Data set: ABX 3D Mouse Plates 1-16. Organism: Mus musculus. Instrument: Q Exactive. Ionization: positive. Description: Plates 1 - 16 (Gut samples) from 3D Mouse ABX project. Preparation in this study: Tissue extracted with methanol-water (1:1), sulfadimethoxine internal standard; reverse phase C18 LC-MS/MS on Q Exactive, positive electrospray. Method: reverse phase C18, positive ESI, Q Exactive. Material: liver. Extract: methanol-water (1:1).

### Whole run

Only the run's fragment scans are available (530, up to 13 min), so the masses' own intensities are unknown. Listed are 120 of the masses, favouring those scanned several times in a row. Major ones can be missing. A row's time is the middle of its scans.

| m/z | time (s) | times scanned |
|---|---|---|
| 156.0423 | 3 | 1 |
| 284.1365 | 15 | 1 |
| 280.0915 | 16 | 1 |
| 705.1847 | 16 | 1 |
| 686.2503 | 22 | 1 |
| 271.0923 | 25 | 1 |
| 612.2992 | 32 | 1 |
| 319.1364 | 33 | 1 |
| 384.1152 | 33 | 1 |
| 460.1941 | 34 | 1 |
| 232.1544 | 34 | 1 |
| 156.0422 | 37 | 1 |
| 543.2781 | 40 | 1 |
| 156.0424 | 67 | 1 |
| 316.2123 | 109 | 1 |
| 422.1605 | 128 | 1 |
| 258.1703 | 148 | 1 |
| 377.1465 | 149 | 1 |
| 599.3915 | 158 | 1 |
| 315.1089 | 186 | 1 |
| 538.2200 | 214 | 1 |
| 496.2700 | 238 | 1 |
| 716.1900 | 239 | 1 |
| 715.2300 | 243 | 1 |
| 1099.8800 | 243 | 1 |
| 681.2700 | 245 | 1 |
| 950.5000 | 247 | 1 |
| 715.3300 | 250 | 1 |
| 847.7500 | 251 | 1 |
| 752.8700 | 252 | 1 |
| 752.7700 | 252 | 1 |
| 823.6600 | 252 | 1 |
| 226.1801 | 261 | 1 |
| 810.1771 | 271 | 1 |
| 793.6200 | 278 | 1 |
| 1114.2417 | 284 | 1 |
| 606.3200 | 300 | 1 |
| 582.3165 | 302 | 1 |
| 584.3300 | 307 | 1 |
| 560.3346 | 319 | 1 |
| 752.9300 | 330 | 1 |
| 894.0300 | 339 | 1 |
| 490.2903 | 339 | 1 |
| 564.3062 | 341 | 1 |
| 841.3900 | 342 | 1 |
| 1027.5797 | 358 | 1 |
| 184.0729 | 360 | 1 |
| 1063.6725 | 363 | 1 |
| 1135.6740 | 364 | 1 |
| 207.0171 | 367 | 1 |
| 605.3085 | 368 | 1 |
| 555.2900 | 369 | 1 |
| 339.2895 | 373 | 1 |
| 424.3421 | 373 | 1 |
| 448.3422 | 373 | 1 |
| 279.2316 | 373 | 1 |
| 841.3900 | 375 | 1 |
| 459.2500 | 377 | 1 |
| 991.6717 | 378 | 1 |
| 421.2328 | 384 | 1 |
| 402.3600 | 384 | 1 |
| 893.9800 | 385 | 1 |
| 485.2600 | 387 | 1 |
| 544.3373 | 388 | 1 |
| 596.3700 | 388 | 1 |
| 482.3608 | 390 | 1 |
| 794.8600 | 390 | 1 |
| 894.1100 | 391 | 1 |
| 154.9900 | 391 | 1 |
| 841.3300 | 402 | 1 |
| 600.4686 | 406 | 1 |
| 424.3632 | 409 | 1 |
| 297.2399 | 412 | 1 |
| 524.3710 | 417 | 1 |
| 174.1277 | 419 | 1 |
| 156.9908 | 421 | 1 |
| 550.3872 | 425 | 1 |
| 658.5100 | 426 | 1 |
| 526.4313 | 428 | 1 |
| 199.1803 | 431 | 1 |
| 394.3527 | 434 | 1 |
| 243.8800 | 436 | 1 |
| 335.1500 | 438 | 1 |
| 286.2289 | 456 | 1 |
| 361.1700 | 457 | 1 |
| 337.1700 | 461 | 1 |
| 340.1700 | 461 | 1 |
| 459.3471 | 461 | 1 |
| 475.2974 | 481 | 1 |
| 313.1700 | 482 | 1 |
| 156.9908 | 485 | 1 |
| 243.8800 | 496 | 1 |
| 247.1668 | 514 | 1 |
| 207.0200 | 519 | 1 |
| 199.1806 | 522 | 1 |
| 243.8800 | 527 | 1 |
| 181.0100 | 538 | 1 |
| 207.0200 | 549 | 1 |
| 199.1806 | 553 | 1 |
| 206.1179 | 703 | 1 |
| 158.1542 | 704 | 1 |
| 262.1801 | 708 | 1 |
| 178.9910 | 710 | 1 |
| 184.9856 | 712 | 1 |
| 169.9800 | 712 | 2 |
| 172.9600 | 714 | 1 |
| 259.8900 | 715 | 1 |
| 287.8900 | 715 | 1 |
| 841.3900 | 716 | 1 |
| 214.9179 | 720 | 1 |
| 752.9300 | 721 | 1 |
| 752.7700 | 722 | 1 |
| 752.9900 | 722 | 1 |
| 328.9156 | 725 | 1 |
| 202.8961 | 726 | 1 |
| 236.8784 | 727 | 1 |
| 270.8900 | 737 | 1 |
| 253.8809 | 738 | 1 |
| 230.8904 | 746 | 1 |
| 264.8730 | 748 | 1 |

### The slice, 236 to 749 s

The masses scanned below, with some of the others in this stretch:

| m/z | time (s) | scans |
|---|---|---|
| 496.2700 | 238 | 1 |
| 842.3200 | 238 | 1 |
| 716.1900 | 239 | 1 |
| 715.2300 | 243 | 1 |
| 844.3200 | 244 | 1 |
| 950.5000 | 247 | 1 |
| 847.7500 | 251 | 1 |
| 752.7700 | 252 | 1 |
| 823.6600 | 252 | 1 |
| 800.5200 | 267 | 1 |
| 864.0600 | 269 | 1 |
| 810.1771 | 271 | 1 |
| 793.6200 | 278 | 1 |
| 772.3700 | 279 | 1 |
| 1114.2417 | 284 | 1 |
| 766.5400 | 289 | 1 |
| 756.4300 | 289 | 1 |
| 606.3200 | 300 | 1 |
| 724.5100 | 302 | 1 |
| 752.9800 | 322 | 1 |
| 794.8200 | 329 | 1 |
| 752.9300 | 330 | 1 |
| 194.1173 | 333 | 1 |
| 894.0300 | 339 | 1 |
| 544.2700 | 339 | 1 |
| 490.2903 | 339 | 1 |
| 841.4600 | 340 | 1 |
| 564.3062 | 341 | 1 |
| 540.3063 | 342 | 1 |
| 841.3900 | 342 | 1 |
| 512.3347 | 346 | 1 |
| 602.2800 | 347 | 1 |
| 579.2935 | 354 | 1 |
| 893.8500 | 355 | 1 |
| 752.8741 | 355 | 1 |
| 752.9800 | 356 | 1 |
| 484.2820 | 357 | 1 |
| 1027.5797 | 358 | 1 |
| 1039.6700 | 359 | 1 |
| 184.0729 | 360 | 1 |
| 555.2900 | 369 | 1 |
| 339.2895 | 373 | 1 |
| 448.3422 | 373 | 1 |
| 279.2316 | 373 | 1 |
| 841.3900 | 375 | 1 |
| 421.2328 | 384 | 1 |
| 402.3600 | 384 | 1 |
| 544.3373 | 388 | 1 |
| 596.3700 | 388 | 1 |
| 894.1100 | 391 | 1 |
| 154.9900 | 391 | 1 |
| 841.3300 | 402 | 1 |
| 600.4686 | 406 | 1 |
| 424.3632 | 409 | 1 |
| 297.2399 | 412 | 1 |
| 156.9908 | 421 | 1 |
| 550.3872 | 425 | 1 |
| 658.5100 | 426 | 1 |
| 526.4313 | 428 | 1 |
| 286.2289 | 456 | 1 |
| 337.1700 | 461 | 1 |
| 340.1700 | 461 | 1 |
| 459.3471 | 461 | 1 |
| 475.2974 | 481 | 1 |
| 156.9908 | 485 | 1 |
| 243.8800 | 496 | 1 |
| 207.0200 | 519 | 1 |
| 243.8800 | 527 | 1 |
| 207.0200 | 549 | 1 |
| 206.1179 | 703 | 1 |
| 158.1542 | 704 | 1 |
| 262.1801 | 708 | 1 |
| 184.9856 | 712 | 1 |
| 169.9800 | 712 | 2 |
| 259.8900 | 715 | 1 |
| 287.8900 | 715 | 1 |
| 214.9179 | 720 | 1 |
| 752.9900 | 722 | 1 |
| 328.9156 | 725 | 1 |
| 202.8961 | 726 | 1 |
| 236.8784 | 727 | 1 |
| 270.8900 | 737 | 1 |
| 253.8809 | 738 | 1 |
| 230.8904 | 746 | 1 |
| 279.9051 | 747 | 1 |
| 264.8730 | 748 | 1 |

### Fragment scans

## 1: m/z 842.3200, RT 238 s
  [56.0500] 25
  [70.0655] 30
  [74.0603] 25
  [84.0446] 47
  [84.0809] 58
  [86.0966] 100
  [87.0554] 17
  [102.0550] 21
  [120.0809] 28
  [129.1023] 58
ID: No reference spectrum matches. No formula scored well. Low-mass fragments fit 129.1023 C6H13N2O+, 120.0809 C8H10N+, 102.0550 C4H8NO2+, 87.0554 C3H7N2O+, 86.0966 C5H12N+, 84.0809 C5H10N+, 84.0446 C4H6NO+, 74.0603 C3H8NO+, 70.0655 C4H8N+, 56.0500 C3H6N+.

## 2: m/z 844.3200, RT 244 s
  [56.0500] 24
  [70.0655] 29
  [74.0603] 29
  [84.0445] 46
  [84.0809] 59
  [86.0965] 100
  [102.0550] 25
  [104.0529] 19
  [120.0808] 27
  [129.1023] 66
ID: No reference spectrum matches. No formula scored well. Low-mass fragments fit 129.1023 C6H13N2O+, 120.0808 C8H10N+, 102.0550 C4H8NO2+, 86.0965 C5H12N+, 84.0809 C5H10N+, 84.0445 C4H6NO+, 74.0603 C3H8NO+, 70.0655 C4H8N+, 56.0500 C3H6N+.

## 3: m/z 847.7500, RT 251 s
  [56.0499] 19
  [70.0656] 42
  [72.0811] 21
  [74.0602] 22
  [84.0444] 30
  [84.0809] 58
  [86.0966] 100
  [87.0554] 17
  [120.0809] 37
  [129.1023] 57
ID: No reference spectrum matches. No formula scored well. Low-mass fragments fit 129.1023 C6H13N2O+, 120.0809 C8H10N+, 87.0554 C3H7N2O+, 86.0966 C5H12N+, 84.0809 C5H10N+, 84.0444 C4H6NO+, 74.0602 C3H8NO+, 72.0811 C4H10N+, 70.0656 C4H8N+, 56.0499 C3H6N+.

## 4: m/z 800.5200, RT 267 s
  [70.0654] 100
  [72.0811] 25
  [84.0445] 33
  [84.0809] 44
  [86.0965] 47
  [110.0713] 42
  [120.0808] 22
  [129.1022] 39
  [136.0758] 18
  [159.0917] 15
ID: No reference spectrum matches. No formula scored well. Low-mass fragments fit 159.0917 C10H11N2+, 136.0758 C8H10NO+, 129.1022 C6H13N2O+, 120.0808 C8H10N+, 110.0713 C5H8N3+, 86.0965 C5H12N+, 84.0809 C5H10N+, 84.0445 C4H6NO+, 72.0811 C4H10N+, 70.0654 C4H8N+.

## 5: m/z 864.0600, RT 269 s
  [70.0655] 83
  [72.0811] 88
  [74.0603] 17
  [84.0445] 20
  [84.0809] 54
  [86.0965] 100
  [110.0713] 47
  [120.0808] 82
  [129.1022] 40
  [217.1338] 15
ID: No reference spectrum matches. No formula scored well. Low-mass fragments fit 129.1022 C6H13N2O+, 120.0808 C8H10N+, 110.0713 C5H8N3+, 86.0965 C5H12N+, 84.0809 C5H10N+, 84.0445 C4H6NO+, 74.0603 C3H8NO+, 72.0811 C4H10N+, 70.0655 C4H8N+.

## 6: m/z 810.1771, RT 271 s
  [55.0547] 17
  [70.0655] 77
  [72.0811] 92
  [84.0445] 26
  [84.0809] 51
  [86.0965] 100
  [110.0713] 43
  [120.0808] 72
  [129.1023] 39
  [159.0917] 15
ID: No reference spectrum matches. No formula scored well. Low-mass fragments fit 159.0917 C10H11N2+, 129.1023 C6H13N2O+, 120.0808 C8H10N+, 110.0713 C5H8N3+, 86.0965 C5H12N+, 84.0809 C5H10N+, 84.0445 C4H6NO+, 72.0811 C4H10N+, 70.0655 C4H8N+, 55.0547 C4H7+.

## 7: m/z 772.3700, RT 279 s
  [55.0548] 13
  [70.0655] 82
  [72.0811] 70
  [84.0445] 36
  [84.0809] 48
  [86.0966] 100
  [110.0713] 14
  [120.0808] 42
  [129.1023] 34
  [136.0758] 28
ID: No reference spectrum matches. No formula scored well. Low-mass fragments fit 136.0758 C8H10NO+, 129.1023 C6H13N2O+, 120.0808 C8H10N+, 110.0713 C5H8N3+, 86.0966 C5H12N+, 84.0809 C5H10N+, 84.0445 C4H6NO+, 72.0811 C4H10N+, 70.0655 C4H8N+, 55.0548 C4H7+.

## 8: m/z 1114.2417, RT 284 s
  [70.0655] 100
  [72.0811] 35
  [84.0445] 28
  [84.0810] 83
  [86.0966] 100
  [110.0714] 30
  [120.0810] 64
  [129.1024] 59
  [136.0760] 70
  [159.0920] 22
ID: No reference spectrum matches. No formula scored well. Low-mass fragments fit 159.0920 C10H11N2+, 136.0760 C8H10NO+, 129.1024 C6H13N2O+, 120.0810 C8H10N+, 110.0714 C5H8N3+, 86.0966 C5H12N+, 84.0810 C5H10N+, 84.0445 C4H6NO+, 72.0811 C4H10N+, 70.0655 C4H8N+.

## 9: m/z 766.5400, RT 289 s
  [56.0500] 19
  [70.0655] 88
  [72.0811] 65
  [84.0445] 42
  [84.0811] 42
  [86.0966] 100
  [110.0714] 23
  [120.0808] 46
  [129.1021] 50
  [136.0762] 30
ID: Best ion formula, uncertain: C43H77NO8P+.
Annotated peaks:
  m/z 56.0500 C3H6N+
  m/z 70.0655 C4H8N+
  m/z 72.0811 C4H10N+
  m/z 84.0445 C4H6NO+
  m/z 84.0811 C5H10N+
  m/z 86.0966 C5H12N+
  m/z 120.0808 C8H10N+
  m/z 136.0762 C8H10NO+

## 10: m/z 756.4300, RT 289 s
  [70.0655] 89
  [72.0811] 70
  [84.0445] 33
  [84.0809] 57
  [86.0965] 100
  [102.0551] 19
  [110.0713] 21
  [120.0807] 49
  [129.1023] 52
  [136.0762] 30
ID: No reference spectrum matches. No formula scored well. Low-mass fragments fit 136.0762 C8H10NO+, 129.1023 C6H13N2O+, 120.0807 C8H10N+, 110.0713 C5H8N3+, 102.0551 C4H8NO2+, 86.0965 C5H12N+, 84.0809 C5H10N+, 84.0445 C4H6NO+, 72.0811 C4H10N+, 70.0655 C4H8N+.

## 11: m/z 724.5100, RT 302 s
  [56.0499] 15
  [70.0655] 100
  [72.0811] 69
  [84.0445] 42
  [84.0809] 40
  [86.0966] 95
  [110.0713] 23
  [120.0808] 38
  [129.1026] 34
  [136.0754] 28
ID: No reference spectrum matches. Formula candidates: C39H70N3O9+ 0.12. Low-mass fragments fit 129.1026 C6H13N2O+, 120.0808 C8H10N+, 110.0713 C5H8N3+, 86.0966 C5H12N+, 84.0809 C5H10N+, 84.0445 C4H6NO+, 72.0811 C4H10N+, 70.0655 C4H8N+, 56.0499 C3H6N+.

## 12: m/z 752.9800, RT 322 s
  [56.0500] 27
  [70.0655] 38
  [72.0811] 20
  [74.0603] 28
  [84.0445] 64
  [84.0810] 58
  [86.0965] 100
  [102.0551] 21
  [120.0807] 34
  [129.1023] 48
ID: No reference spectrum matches. No formula scored well. Low-mass fragments fit 129.1023 C6H13N2O+, 120.0807 C8H10N+, 102.0551 C4H8NO2+, 86.0965 C5H12N+, 84.0810 C5H10N+, 84.0445 C4H6NO+, 74.0603 C3H8NO+, 72.0811 C4H10N+, 70.0655 C4H8N+, 56.0500 C3H6N+.

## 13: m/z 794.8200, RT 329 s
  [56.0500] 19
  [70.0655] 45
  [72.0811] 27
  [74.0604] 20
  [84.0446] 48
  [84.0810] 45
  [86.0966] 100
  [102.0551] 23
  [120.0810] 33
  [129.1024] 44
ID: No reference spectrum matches. No formula scored well. Low-mass fragments fit 129.1024 C6H13N2O+, 120.0810 C8H10N+, 102.0551 C4H8NO2+, 86.0966 C5H12N+, 84.0810 C5H10N+, 84.0446 C4H6NO+, 74.0604 C3H8NO+, 72.0811 C4H10N+, 70.0655 C4H8N+, 56.0500 C3H6N+.

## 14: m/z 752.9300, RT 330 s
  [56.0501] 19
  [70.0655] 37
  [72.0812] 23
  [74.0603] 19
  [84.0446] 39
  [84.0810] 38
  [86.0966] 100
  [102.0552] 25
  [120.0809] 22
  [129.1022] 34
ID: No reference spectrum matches. No formula scored well. Low-mass fragments fit 129.1022 C6H13N2O+, 120.0809 C8H10N+, 102.0552 C4H8NO2+, 86.0966 C5H12N+, 84.0810 C5H10N+, 84.0446 C4H6NO+, 74.0603 C3H8NO+, 72.0812 C4H10N+, 70.0655 C4H8N+, 56.0501 C3H6N+.

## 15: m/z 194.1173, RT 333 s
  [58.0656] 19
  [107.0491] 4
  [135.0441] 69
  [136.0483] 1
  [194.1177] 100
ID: Tentatively (4-carboxyphenyl)methyl-trimethylazanium, C[N+](C)(C)Cc1ccc(C(=O)O)cc1 (C11H16NO2, [M]+).
Annotated peaks:
  m/z 58.0656 C3H8N+
  m/z 107.0491 C7H7O+
  m/z 135.0441 C8H7O2+
  m/z 194.1177 C11H16NO2+ (precursor)
Possible structures for C11H16NO2 [M]+ (probability):
  58% (4-carboxyphenyl)methyl-trimethylazanium, C[N+](C)(C)Cc1ccc(C(=O)O)cc1
  6% (3-carboxyphenyl)methyl-trimethylazanium, C[N+](C)(C)Cc1cccc(C(=O)O)c1
  36% none of these

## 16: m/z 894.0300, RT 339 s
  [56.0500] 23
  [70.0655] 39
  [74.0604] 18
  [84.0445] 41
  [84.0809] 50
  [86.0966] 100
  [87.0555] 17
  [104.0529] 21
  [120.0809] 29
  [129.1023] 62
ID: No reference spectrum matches. No formula scored well. Low-mass fragments fit 129.1023 C6H13N2O+, 120.0809 C8H10N+, 87.0555 C3H7N2O+, 86.0966 C5H12N+, 84.0809 C5H10N+, 84.0445 C4H6NO+, 74.0604 C3H8NO+, 70.0655 C4H8N+, 56.0500 C3H6N+.

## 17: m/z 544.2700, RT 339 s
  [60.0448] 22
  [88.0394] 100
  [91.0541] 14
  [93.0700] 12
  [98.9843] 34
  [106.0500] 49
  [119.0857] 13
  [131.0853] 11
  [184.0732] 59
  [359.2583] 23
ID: Probably LPS 20:5, C26H42NO9P, as [M+H]+.
Annotated peaks:
  m/z 60.0448 C2H6NO+
  m/z 88.0394 C3H6NO2+
  m/z 91.0541 C7H7+
  m/z 93.0700 C7H9+
  m/z 98.9843 H4O4P+
  m/z 106.0500 C3H8NO3+
  m/z 119.0857 C9H11+
  m/z 131.0853 C10H11+
  m/z 184.0732 C5H15NO4P+
  m/z 359.2583 C23H35O3+

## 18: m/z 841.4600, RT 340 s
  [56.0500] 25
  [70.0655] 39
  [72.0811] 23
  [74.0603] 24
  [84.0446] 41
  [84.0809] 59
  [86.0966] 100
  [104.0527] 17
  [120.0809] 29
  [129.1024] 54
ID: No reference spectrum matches. No formula scored well. Low-mass fragments fit 129.1024 C6H13N2O+, 120.0809 C8H10N+, 86.0966 C5H12N+, 84.0809 C5H10N+, 84.0446 C4H6NO+, 74.0603 C3H8NO+, 72.0811 C4H10N+, 70.0655 C4H8N+, 56.0500 C3H6N+.

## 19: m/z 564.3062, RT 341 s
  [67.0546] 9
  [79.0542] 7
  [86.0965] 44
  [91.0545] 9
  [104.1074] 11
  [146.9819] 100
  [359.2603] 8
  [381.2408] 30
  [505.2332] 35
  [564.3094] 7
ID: Probably LPC 20:5, C28H48NO7P, as [M+Na]+.
Annotated peaks:
  m/z 67.0546 C5H7+
  m/z 79.0542 C6H7+
  m/z 86.0965 C5H12N+
  m/z 91.0545 C7H7+
  m/z 104.1074 C5H14NO+
  m/z 146.9819 C2H5NaO4P+
  m/z 505.2332 C25H39NaO7P+
  m/z 564.3094 C28H48NNaO7P+ (precursor)

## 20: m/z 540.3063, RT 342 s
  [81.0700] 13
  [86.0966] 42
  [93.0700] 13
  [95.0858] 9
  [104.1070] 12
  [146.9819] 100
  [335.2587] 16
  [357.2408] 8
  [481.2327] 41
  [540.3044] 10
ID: A weak lead: LPC 18:3, C26H48NO7P, [M+Na]+.
Annotated peaks:
  m/z 81.0700 C6H9+
  m/z 86.0966 C5H12N+
  m/z 93.0700 C7H9+
  m/z 95.0858 C7H11+
  m/z 104.1070 C5H14NO+
  m/z 146.9819 C2H5NaO4P+
  m/z 335.2587 C21H35O3+
  m/z 481.2327 C23H39NaO7P+
  m/z 540.3044 C26H48NNaO7P+ (precursor)

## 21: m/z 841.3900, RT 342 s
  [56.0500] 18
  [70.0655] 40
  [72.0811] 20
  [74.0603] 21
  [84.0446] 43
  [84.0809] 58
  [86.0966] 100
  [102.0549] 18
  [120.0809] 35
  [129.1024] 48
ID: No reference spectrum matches. No formula scored well. Low-mass fragments fit 129.1024 C6H13N2O+, 120.0809 C8H10N+, 102.0549 C4H8NO2+, 86.0966 C5H12N+, 84.0809 C5H10N+, 84.0446 C4H6NO+, 74.0603 C3H8NO+, 72.0811 C4H10N+, 70.0655 C4H8N+, 56.0500 C3H6N+.

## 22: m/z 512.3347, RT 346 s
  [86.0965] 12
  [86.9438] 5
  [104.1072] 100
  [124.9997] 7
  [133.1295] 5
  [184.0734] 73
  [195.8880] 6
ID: A weak lead: LPC 16:0;O, C24H50NO8P, [M+H]+.
Annotated peaks:
  m/z 86.0965 C5H12N+
  m/z 104.1072 C5H14NO+
  m/z 124.9997 C2H6O4P+
  m/z 184.0734 C5H15NO4P+

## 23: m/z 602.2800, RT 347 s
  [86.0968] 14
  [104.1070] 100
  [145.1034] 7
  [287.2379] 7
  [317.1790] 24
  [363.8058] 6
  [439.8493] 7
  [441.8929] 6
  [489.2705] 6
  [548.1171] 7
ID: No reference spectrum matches. Formula candidates: C28H44NO13+ 0.41. Low-mass fragments fit 104.1070 C5H14NO+, 86.0968 C5H12N+.

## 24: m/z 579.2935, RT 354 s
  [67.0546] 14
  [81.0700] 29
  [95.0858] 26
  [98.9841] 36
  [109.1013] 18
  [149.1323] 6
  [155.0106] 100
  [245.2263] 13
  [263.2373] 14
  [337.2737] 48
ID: Best ion formula, uncertain: C27H48O11P+. Likely class: Glycerophospholipids.
Annotated peaks:
  m/z 67.0546 C5H7+
  m/z 81.0700 C6H9+
  m/z 95.0858 C7H11+
  m/z 98.9841 H4O4P+
  m/z 109.1013 C8H13+
  m/z 149.1323 C11H17+
  m/z 155.0106 C3H8O5P+
  m/z 245.2263 C18H29+
  m/z 263.2373 C18H31O+
  m/z 337.2737 C21H37O3+

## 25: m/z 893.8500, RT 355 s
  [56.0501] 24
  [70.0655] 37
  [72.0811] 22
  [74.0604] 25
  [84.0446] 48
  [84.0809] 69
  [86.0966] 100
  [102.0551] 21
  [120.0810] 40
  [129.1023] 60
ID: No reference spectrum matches. No formula scored well. Low-mass fragments fit 129.1023 C6H13N2O+, 120.0810 C8H10N+, 102.0551 C4H8NO2+, 86.0966 C5H12N+, 84.0809 C5H10N+, 84.0446 C4H6NO+, 74.0604 C3H8NO+, 72.0811 C4H10N+, 70.0655 C4H8N+, 56.0501 C3H6N+.

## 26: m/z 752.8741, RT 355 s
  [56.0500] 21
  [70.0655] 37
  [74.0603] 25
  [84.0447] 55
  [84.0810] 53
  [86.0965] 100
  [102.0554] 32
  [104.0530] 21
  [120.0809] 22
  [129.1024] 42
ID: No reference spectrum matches. No formula scored well. Low-mass fragments fit 129.1024 C6H13N2O+, 120.0809 C8H10N+, 102.0554 C4H8NO2+, 86.0965 C5H12N+, 84.0810 C5H10N+, 84.0447 C4H6NO+, 74.0603 C3H8NO+, 70.0655 C4H8N+, 56.0500 C3H6N+.

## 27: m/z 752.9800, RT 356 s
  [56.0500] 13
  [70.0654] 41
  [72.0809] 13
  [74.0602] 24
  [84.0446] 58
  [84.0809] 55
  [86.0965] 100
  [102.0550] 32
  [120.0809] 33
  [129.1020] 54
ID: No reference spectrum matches. No formula scored well. Low-mass fragments fit 129.1020 C6H13N2O+, 120.0809 C8H10N+, 102.0550 C4H8NO2+, 86.0965 C5H12N+, 84.0809 C5H10N+, 84.0446 C4H6NO+, 74.0602 C3H8NO+, 72.0809 C4H10N+, 70.0654 C4H8N+, 56.0500 C3H6N+.

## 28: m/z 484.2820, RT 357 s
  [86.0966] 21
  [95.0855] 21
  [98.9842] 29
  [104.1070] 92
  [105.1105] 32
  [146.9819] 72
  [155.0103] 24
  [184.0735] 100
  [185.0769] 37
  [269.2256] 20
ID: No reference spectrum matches. No formula scored well. Low-mass fragments fit 104.1070 C5H14NO+, 95.0855 C7H11+, 86.0966 C5H12N+.

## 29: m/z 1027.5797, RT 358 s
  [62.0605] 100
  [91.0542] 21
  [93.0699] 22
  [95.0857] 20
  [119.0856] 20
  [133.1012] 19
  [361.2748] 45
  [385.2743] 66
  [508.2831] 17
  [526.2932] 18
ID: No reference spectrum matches. No formula scored well. Low-mass fragments fit 133.1012 C10H13+, 119.0856 C9H11+, 95.0857 C7H11+, 93.0699 C7H9+, 91.0542 C7H7+, 62.0605 C2H8NO+.

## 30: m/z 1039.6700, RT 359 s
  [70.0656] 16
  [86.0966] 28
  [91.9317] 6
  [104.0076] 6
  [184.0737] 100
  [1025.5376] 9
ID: Best ion formula, uncertain: C52H101N2O14P2+.
Annotated peaks:
  m/z 70.0656 C4H8N+
  m/z 86.0966 C5H12N+
  m/z 184.0737 C5H15NO4P+

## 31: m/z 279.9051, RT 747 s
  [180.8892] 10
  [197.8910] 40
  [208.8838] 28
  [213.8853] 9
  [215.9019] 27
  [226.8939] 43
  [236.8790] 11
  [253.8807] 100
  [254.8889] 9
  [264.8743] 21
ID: Reads as inorganic or metal-containing ion.

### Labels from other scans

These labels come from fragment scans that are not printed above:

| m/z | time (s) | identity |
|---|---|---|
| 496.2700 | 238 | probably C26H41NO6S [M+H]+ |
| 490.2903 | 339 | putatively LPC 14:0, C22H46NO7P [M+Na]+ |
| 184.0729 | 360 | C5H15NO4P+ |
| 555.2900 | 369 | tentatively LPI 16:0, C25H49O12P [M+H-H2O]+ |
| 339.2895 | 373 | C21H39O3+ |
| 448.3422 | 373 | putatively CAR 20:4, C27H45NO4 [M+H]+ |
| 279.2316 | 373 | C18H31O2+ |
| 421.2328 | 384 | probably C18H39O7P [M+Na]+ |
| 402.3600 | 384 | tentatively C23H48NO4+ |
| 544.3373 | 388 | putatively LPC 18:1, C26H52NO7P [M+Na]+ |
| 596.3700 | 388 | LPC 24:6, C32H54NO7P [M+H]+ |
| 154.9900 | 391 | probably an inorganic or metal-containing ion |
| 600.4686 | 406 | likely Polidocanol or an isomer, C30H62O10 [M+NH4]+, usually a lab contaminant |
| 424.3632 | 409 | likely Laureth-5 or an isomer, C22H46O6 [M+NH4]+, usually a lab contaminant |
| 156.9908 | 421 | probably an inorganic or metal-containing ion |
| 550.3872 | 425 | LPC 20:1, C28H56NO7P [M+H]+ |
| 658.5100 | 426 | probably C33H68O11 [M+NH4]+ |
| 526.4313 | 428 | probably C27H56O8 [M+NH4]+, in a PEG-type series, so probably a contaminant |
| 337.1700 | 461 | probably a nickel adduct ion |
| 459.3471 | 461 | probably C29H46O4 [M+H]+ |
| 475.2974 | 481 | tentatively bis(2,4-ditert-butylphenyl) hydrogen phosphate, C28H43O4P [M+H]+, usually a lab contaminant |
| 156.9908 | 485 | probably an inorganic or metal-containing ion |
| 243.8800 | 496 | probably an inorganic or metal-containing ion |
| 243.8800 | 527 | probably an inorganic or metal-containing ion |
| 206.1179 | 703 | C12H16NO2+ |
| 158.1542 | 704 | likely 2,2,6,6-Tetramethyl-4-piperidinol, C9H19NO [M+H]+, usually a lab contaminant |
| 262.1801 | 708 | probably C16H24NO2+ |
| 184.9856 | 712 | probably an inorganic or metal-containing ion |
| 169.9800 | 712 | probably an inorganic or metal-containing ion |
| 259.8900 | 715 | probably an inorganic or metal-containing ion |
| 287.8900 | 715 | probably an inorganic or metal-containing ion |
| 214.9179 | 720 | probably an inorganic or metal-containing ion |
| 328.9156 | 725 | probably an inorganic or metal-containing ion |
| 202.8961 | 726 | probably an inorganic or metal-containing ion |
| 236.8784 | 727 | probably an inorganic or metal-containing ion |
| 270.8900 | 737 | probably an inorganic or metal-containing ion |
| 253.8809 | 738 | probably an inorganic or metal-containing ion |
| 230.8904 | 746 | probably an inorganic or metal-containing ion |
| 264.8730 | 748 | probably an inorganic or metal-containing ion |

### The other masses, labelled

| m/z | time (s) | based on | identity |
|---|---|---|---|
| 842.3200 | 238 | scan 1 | no label |
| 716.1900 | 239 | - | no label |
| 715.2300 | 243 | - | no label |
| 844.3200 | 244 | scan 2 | no label |
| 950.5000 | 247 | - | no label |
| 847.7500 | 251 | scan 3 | no label |
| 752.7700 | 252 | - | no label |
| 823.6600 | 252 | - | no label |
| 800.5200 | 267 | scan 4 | no label |
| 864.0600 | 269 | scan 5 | no label |
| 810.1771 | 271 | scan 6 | no label |
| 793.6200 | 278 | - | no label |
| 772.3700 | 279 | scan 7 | no label |
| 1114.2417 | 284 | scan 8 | no label |
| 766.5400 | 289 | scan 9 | tentatively C43H77NO8P+ |
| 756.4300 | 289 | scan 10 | no label |
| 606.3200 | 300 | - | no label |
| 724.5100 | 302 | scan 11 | no label |
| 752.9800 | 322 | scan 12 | no label |
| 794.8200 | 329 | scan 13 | no label |
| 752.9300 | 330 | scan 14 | no label |
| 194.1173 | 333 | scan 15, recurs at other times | tentatively (4-carboxyphenyl)methyl-trimethylazanium, C11H16NO2 [M]+, usually a lab contaminant (perhaps background, or a peak's tail) |
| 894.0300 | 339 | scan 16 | no label |
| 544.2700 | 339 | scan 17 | likely LPS 20:5, C26H42NO9P [M+H]+ |
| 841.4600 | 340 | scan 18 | no label |
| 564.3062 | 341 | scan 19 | likely LPC 20:5, C28H48NO7P [M+Na]+ |
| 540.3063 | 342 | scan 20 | tentatively LPC 18:3, C26H48NO7P [M+Na]+ |
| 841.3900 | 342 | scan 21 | no label |
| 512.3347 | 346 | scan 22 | tentatively LPC 16:0;O, C24H50NO8P [M+H]+ |
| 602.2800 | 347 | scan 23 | no label |
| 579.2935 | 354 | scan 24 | tentatively C27H48O11P+ |
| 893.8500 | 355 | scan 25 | no label |
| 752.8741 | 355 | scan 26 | no label |
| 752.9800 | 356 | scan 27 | no label |
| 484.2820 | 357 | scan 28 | no label |
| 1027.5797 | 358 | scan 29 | no label |
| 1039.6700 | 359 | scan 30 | tentatively C52H101N2O14P2+ |
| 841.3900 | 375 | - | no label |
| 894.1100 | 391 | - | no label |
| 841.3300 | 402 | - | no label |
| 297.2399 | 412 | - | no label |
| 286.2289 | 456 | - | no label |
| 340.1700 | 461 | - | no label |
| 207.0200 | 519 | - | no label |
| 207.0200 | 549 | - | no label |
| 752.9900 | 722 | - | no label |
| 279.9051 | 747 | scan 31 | probably an inorganic or metal-containing ion |